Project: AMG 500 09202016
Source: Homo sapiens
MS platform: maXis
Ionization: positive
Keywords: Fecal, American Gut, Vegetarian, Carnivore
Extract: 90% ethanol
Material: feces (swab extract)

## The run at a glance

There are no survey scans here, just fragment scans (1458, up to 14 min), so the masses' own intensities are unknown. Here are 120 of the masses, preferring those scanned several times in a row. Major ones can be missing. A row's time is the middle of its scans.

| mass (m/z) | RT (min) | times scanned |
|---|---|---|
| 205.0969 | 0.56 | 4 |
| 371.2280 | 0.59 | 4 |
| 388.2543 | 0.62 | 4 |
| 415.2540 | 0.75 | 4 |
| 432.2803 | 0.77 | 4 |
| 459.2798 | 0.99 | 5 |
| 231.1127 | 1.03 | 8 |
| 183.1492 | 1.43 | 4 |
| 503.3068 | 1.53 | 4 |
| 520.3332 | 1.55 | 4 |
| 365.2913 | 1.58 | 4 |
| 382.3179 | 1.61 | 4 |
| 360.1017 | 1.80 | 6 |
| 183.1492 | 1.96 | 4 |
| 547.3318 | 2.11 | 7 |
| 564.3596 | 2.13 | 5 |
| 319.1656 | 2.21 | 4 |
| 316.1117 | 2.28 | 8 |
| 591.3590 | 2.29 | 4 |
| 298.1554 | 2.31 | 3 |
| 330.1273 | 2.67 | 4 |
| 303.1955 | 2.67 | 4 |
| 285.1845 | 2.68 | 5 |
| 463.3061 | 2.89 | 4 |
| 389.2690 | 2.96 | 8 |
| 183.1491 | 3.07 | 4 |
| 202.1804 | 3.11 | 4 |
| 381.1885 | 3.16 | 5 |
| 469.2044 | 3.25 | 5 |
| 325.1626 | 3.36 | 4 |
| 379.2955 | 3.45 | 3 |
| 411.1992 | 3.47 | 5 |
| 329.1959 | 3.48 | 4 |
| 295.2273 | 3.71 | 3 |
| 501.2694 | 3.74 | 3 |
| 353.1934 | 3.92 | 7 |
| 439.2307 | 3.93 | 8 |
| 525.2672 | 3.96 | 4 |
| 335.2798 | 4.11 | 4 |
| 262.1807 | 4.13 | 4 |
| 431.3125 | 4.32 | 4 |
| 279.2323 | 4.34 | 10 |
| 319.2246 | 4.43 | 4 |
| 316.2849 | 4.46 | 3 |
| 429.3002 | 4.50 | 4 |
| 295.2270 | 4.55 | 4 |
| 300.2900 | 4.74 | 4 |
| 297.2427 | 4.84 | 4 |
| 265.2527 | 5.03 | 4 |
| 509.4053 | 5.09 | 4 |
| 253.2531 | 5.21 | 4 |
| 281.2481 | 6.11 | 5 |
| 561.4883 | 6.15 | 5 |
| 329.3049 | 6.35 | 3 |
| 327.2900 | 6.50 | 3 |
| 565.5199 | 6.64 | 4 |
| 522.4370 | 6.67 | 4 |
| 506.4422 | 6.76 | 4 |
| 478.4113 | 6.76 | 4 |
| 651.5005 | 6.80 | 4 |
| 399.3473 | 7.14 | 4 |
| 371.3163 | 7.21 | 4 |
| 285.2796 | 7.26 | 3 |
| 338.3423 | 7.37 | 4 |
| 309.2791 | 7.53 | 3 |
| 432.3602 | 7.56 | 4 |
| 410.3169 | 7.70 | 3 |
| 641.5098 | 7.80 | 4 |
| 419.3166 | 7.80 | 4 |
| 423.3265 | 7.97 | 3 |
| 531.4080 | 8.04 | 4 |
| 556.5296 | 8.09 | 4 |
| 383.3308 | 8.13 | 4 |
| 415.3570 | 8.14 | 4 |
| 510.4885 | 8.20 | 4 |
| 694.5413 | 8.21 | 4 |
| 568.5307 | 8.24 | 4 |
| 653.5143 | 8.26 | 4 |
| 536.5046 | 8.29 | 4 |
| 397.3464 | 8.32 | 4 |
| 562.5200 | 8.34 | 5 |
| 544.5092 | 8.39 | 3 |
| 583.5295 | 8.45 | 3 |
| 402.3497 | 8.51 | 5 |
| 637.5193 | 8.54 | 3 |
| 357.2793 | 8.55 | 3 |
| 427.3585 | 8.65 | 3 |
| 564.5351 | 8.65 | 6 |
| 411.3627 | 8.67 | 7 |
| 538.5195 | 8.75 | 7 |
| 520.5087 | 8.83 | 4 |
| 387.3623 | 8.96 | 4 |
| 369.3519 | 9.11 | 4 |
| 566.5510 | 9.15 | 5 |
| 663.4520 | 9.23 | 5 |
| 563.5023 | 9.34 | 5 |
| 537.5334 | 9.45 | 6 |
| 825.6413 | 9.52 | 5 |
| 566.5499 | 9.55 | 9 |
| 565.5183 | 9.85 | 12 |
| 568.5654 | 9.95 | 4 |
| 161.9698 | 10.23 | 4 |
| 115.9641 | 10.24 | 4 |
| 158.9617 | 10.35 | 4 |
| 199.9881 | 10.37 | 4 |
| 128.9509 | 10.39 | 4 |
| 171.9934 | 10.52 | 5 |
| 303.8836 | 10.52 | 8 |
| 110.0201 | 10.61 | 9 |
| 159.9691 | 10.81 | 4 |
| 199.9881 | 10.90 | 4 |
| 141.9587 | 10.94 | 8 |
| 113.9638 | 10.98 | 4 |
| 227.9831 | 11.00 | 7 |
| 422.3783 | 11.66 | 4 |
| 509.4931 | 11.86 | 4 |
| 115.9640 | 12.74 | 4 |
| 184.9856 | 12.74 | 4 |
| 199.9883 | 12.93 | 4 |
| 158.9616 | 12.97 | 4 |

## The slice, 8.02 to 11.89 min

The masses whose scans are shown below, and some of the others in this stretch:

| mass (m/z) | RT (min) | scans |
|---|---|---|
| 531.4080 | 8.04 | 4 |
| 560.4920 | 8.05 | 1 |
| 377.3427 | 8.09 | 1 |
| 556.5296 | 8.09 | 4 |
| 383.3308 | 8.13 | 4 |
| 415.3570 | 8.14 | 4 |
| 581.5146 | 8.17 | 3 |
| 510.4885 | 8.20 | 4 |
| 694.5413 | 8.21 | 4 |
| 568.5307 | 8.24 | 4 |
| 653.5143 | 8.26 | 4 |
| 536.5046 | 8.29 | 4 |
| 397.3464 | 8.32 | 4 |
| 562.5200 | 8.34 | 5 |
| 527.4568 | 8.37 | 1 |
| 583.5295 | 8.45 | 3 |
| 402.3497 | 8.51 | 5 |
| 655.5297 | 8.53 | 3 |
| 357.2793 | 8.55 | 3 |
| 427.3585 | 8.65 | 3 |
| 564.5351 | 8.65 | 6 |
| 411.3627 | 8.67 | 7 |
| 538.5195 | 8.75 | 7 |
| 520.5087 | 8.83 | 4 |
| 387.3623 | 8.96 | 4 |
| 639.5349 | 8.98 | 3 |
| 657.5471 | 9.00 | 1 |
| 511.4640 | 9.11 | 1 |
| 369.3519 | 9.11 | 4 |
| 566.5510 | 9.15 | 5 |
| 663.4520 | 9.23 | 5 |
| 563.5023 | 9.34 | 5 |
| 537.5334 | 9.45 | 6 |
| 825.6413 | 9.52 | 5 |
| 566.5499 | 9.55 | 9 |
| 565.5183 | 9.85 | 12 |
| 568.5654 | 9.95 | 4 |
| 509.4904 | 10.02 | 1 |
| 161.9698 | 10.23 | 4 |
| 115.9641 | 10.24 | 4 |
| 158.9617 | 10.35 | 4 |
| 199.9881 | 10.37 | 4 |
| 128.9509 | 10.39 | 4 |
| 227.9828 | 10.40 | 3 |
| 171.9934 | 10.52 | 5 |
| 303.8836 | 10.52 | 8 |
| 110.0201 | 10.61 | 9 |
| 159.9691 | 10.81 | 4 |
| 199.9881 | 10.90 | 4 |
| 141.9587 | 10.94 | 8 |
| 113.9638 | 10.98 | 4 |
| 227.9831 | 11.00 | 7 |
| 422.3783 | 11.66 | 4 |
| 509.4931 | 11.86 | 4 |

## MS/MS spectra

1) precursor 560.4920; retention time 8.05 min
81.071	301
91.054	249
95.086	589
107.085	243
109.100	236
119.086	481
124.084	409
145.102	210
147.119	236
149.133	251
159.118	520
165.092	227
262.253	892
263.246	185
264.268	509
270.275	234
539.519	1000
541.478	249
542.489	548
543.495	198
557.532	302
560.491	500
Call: Low-mass fragments fit 145.102 C11H13+, 119.086 C9H11+, 95.086 C7H11+, 91.054 C7H7+. Often a marker: 91.054 (benzyl or tropylium); isomers are possible.

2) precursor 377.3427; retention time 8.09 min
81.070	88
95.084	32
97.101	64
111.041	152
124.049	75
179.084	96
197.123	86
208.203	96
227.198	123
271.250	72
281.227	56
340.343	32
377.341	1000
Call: Best ion formula, uncertain: C25H45O2+. A better scan would help confirm this.

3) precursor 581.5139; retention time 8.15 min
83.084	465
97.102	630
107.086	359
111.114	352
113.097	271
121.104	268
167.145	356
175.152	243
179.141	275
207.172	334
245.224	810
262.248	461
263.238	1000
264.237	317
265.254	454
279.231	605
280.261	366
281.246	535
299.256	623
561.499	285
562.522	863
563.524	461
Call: Best ion formula, uncertain: C36H69O5+.

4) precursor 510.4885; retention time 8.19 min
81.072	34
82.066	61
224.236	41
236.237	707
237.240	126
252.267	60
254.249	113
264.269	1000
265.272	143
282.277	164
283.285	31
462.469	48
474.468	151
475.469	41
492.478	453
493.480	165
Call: Tentatively the lipid Cer 32:1;O2 (C32H63NO3, [M+H]+). A better scan would help confirm this. Estimated probability 0.69.
Fragment ions:
m/z 492.478 C32H62NO2+ (H2O lost)
m/z 474.468 C32H60NO+ (2 H2O lost)
m/z 264.269 C18H34N+
m/z 236.237 C16H30N+
m/z 82.066 C5H8N+

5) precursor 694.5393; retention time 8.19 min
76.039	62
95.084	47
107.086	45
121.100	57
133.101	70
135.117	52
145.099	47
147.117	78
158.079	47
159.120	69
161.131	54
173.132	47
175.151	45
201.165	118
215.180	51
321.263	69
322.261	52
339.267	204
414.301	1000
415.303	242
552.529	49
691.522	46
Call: [M+H-H2O]+ of C44H73NO6; a weak lead is CCCCCC=CCC=CCCCCCCCC(=O)OC1CCC2(C)C(CCC3C2CC(O)C2(C)C(C(C)CCC(=O)NCC(=O)O)CCC32)C1 or something close to it. Estimated probability 0.55.
Fragment ions:
m/z 414.301 C26H40NO3+
m/z 339.267 C24H35O+
m/z 321.263 C17H37O5+
m/z 215.180 C16H23+
m/z 173.132 C13H17+
m/z 147.117 C11H15+
m/z 135.117 C10H15+
m/z 133.101 C10H13+
m/z 107.086 C8H11+
m/z 76.039 C2H6NO2+

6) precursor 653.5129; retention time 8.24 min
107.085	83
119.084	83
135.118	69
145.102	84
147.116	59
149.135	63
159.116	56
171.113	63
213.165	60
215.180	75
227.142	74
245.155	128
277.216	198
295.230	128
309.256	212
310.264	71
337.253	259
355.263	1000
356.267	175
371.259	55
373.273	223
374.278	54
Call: Likely formula C42H68O5 ([M+H]+, ion C42H69O5+). Estimated probability 0.85. Likely class: Steroids and steroid derivatives.
Ranked candidates for C42H68O5 [M+H]+:
0.19 CCCCCC=CCC=CCCCCCCCC(=O)OC1CCC2(C)C(CCC3C2CC(=O)C2(C)C(C(C)CCC(=O)O)CCC32)C1 (in silico)
0.81 something else
Fragment ions:
m/z 373.273 C24H37O3+
m/z 371.259 C24H35O3+
m/z 355.263 C24H35O2+
m/z 337.253 C24H33O+
m/z 277.216 C18H29O2+
m/z 215.180 C16H23+
m/z 213.165 C16H21+
m/z 159.116 C12H15+
m/z 147.116 C11H15+
m/z 145.102 C11H13+
m/z 107.085 C8H11+

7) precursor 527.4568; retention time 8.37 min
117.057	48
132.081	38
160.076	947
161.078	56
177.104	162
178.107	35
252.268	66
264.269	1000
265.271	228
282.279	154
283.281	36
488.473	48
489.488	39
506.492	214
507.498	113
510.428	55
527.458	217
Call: [M+H]+ of C34H58N2O2; a weak lead is N-lignoceroyl-5-hydroxytryptamide, CCCCCCCCCCCCCCCCCCCCCCCC(=O)NCCc1c[nH]c2ccc(O)cc12 or something close to it. Estimated probability 0.55.
Fragment ions:
m/z 527.458 C34H59N2O2+ (precursor)
m/z 282.279 C18H36NO+
m/z 264.269 C18H34N+
m/z 252.268 C17H34N+
m/z 160.076 C10H10NO+

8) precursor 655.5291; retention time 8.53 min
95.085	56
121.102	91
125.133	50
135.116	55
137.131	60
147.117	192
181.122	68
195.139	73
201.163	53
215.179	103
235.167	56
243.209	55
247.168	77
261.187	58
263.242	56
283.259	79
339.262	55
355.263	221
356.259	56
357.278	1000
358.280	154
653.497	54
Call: [M+H]+ of C42H70O5; a weak lead is CCCCCC=CCC=CCCCCCCCC(=O)OC1CCC2(C)C(CCC3C2CC(O)C2(C)C(C(C)CCC(=O)O)CCC32)C1 or something close to it. Estimated probability 0.56.
Ranked candidates for C42H70O5 [M+H]+:
0.43 CCCCCC=CCC=CCCCCCCCC(=O)OC1CCC2(C)C(CCC3C2CC(O)C2(C)C(C(C)CCC(=O)O)CCC32)C1
0.57 something else
Fragment ions:
m/z 357.278 C24H37O2+
m/z 355.263 C24H35O2+
m/z 215.179 C16H23+
m/z 195.139 C12H19O2+
m/z 181.122 C11H17O2+
m/z 147.117 C11H15+
m/z 135.116 C10H15+
m/z 125.133 C9H17+
m/z 121.102 C9H13+
m/z 95.085 C7H11+

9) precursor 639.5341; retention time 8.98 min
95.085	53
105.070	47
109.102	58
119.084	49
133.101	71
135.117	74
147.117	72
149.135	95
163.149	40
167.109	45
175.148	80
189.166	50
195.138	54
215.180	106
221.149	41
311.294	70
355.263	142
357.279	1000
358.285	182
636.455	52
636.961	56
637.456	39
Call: Best ion formula, uncertain: C42H71O4+. Estimated probability 0.90.
Fragment ions:
m/z 357.279 C24H37O2+
m/z 355.263 C24H35O2+
m/z 311.294 C20H39O2+
m/z 215.180 C16H23+
m/z 195.138 C12H19O2+
m/z 175.148 C13H19+
m/z 147.117 C11H15+
m/z 135.117 C10H15+
m/z 133.101 C10H13+
m/z 105.070 C8H9+
m/z 95.085 C7H11+

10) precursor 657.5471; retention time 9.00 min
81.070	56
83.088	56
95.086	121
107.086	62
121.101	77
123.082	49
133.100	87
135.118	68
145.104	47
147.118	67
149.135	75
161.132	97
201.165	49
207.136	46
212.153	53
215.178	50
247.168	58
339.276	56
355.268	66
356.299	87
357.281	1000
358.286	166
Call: Low-mass fragments fit 121.101 C9H13+, 107.086 C8H11+, 81.070 C6H9+.

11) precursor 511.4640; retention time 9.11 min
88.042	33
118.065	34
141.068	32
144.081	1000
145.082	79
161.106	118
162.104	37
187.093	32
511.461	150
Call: Likely tryptamine-C24:0, CCCCCCCCCCCCCCCCCCCCCCCC(=O)NCCc1c[nH]c2ccccc12 or a close isomer (C34H58N2O, [M+H]+). Estimated probability 0.71.
Fragment ions:
m/z 511.461 C34H59N2O+ (precursor)
m/z 144.081 C10H10N+

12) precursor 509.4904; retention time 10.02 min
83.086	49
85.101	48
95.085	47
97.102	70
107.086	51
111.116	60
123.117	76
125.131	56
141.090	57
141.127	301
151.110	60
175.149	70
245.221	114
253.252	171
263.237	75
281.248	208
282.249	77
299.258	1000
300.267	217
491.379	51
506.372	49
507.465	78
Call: Low-mass fragments fit 141.127 C9H17O+, 123.117 C9H15+, 107.086 C8H11+, 97.102 C7H13+.

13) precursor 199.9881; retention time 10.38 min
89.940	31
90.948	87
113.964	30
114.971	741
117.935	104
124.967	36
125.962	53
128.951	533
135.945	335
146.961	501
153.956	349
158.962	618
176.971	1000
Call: Reads as inorganic or metal-containing ion. Estimated probability 0.80.

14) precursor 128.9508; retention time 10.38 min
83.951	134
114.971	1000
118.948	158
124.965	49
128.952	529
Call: Reads as inorganic or metal-containing ion. Estimated probability 0.80.

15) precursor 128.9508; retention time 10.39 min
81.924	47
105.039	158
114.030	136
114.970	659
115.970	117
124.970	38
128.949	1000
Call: Best ion formula, uncertain: C2H3Cl2O2+. A better scan would help confirm this. Some main peaks are unassigned, so the spectrum may be mixed.

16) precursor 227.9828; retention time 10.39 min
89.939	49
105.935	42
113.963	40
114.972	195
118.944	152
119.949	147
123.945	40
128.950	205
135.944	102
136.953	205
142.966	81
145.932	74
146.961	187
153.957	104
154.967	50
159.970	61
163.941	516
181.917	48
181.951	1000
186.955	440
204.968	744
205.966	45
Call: Reads as inorganic or metal-containing ion. Estimated probability 0.80.

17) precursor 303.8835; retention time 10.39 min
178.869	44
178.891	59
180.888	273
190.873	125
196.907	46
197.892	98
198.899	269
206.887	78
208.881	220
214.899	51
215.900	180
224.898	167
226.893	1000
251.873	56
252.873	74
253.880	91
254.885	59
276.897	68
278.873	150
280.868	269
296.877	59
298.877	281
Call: Reads as inorganic or metal-containing ion. Estimated probability 0.80.

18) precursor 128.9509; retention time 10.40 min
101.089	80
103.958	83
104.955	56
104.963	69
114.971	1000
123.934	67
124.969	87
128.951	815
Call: Reads as inorganic or metal-containing ion. Estimated probability 0.65.

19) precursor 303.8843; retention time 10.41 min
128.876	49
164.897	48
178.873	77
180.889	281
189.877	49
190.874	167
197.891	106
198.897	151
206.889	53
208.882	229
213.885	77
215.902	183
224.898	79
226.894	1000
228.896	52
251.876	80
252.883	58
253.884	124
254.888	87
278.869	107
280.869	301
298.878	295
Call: Reads as inorganic or metal-containing ion. Estimated probability 0.80.

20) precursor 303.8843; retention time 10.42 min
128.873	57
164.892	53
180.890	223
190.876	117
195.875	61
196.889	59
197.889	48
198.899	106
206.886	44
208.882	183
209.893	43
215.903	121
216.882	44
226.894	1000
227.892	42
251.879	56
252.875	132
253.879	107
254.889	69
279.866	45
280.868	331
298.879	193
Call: Reads as inorganic or metal-containing ion. Estimated probability 0.80.

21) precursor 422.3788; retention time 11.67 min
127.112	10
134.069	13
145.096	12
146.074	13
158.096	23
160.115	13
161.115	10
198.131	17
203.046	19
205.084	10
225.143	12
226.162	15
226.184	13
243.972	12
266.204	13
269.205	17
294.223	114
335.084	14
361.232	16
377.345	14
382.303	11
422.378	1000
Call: Low-mass fragments fit 158.096 C11H12N+, 127.112 C8H15O+.

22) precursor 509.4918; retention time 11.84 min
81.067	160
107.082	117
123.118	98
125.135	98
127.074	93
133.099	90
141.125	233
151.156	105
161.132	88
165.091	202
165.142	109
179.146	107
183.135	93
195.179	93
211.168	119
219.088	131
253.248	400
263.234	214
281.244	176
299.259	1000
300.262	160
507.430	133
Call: Low-mass fragments fit 165.091 C10H13O2+, 161.132 C12H17+, 107.082 C3H11N2O2+.

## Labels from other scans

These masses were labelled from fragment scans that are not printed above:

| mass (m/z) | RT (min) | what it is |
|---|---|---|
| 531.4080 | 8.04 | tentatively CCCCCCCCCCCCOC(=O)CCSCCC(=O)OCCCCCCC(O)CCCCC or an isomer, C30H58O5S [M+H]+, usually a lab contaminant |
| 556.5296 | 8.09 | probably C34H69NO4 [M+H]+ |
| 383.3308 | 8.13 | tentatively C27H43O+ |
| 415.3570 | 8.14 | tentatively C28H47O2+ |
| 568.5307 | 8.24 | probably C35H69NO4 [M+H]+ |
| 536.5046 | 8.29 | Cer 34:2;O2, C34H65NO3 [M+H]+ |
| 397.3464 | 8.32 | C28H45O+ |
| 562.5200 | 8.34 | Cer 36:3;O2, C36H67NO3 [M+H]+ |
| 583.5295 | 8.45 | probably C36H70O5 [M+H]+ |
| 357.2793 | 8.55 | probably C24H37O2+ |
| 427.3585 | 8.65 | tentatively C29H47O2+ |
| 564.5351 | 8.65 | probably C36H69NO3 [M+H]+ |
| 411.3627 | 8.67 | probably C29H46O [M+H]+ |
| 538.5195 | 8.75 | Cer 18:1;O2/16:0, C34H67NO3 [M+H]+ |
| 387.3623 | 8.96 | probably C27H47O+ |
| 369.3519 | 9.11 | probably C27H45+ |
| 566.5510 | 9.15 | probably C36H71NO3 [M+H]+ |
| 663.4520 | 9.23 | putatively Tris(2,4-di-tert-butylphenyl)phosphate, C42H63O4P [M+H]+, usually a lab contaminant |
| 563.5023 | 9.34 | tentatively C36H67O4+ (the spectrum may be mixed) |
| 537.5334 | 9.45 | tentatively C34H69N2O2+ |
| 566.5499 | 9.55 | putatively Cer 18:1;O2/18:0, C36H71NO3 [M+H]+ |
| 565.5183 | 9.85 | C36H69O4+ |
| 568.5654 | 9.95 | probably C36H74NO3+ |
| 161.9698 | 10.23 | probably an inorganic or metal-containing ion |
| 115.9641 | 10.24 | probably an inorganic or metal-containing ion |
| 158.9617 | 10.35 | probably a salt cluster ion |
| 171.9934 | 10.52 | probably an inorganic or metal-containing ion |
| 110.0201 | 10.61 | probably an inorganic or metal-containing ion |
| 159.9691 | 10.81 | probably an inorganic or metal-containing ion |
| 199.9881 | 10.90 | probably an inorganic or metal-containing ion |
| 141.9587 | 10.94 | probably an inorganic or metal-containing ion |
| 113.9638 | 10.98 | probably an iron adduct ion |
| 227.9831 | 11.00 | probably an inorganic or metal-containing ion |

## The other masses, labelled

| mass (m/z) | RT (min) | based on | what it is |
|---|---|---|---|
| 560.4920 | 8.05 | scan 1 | unknown |
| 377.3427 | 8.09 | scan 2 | tentatively C25H45O2+ |
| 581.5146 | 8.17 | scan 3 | tentatively C36H69O5+ |
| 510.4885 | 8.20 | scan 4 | tentatively Cer 32:1;O2, C32H63NO3 [M+H]+ |
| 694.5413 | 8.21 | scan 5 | tentatively CCCCCC=CCC=CCCCCCCCC(=O)OC1CCC2(C)C(CCC3C2CC(O)C2(C)C(C(C)CCC(=O)NCC(=O)O)CCC32)C1 or an isomer, C44H73NO6 [M+H-H2O]+ |
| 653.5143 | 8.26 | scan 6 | probably C42H68O5 [M+H]+ |
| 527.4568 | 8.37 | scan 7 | tentatively N-lignoceroyl-5-hydroxytryptamide or an isomer, C34H58N2O2 [M+H]+ |
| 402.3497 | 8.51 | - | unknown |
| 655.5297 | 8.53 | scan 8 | tentatively CCCCCC=CCC=CCCCCCCCC(=O)OC1CCC2(C)C(CCC3C2CC(O)C2(C)C(C(C)CCC(=O)O)CCC32)C1 or an isomer, C42H70O5 [M+H]+ |
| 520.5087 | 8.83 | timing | probably [M+H-H2O]+ of the molecule that gives 538.5195 (Cer 18:1;O2/16:0) |
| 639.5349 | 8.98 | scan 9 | tentatively C42H71O4+ |
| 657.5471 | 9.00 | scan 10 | unknown |
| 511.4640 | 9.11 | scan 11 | likely tryptamine-C24:0 or an isomer, C34H58N2O [M+H]+ |
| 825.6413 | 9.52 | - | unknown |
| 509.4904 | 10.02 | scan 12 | unknown |
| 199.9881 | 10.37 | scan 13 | probably an inorganic or metal-containing ion |
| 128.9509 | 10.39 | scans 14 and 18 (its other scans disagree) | probably an inorganic or metal-containing ion |
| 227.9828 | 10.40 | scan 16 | probably an inorganic or metal-containing ion |
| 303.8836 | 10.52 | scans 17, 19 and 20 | probably an inorganic or metal-containing ion |
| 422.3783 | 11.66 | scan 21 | unknown |
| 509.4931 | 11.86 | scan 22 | unknown |

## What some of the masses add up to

- At 8.75 min, 2 masses probably come from one molecule, Cer 18:1;O2/16:0 (C34H67NO3): 538.5195 [M+H]+ and 520.5087 [M+H-H2O]+.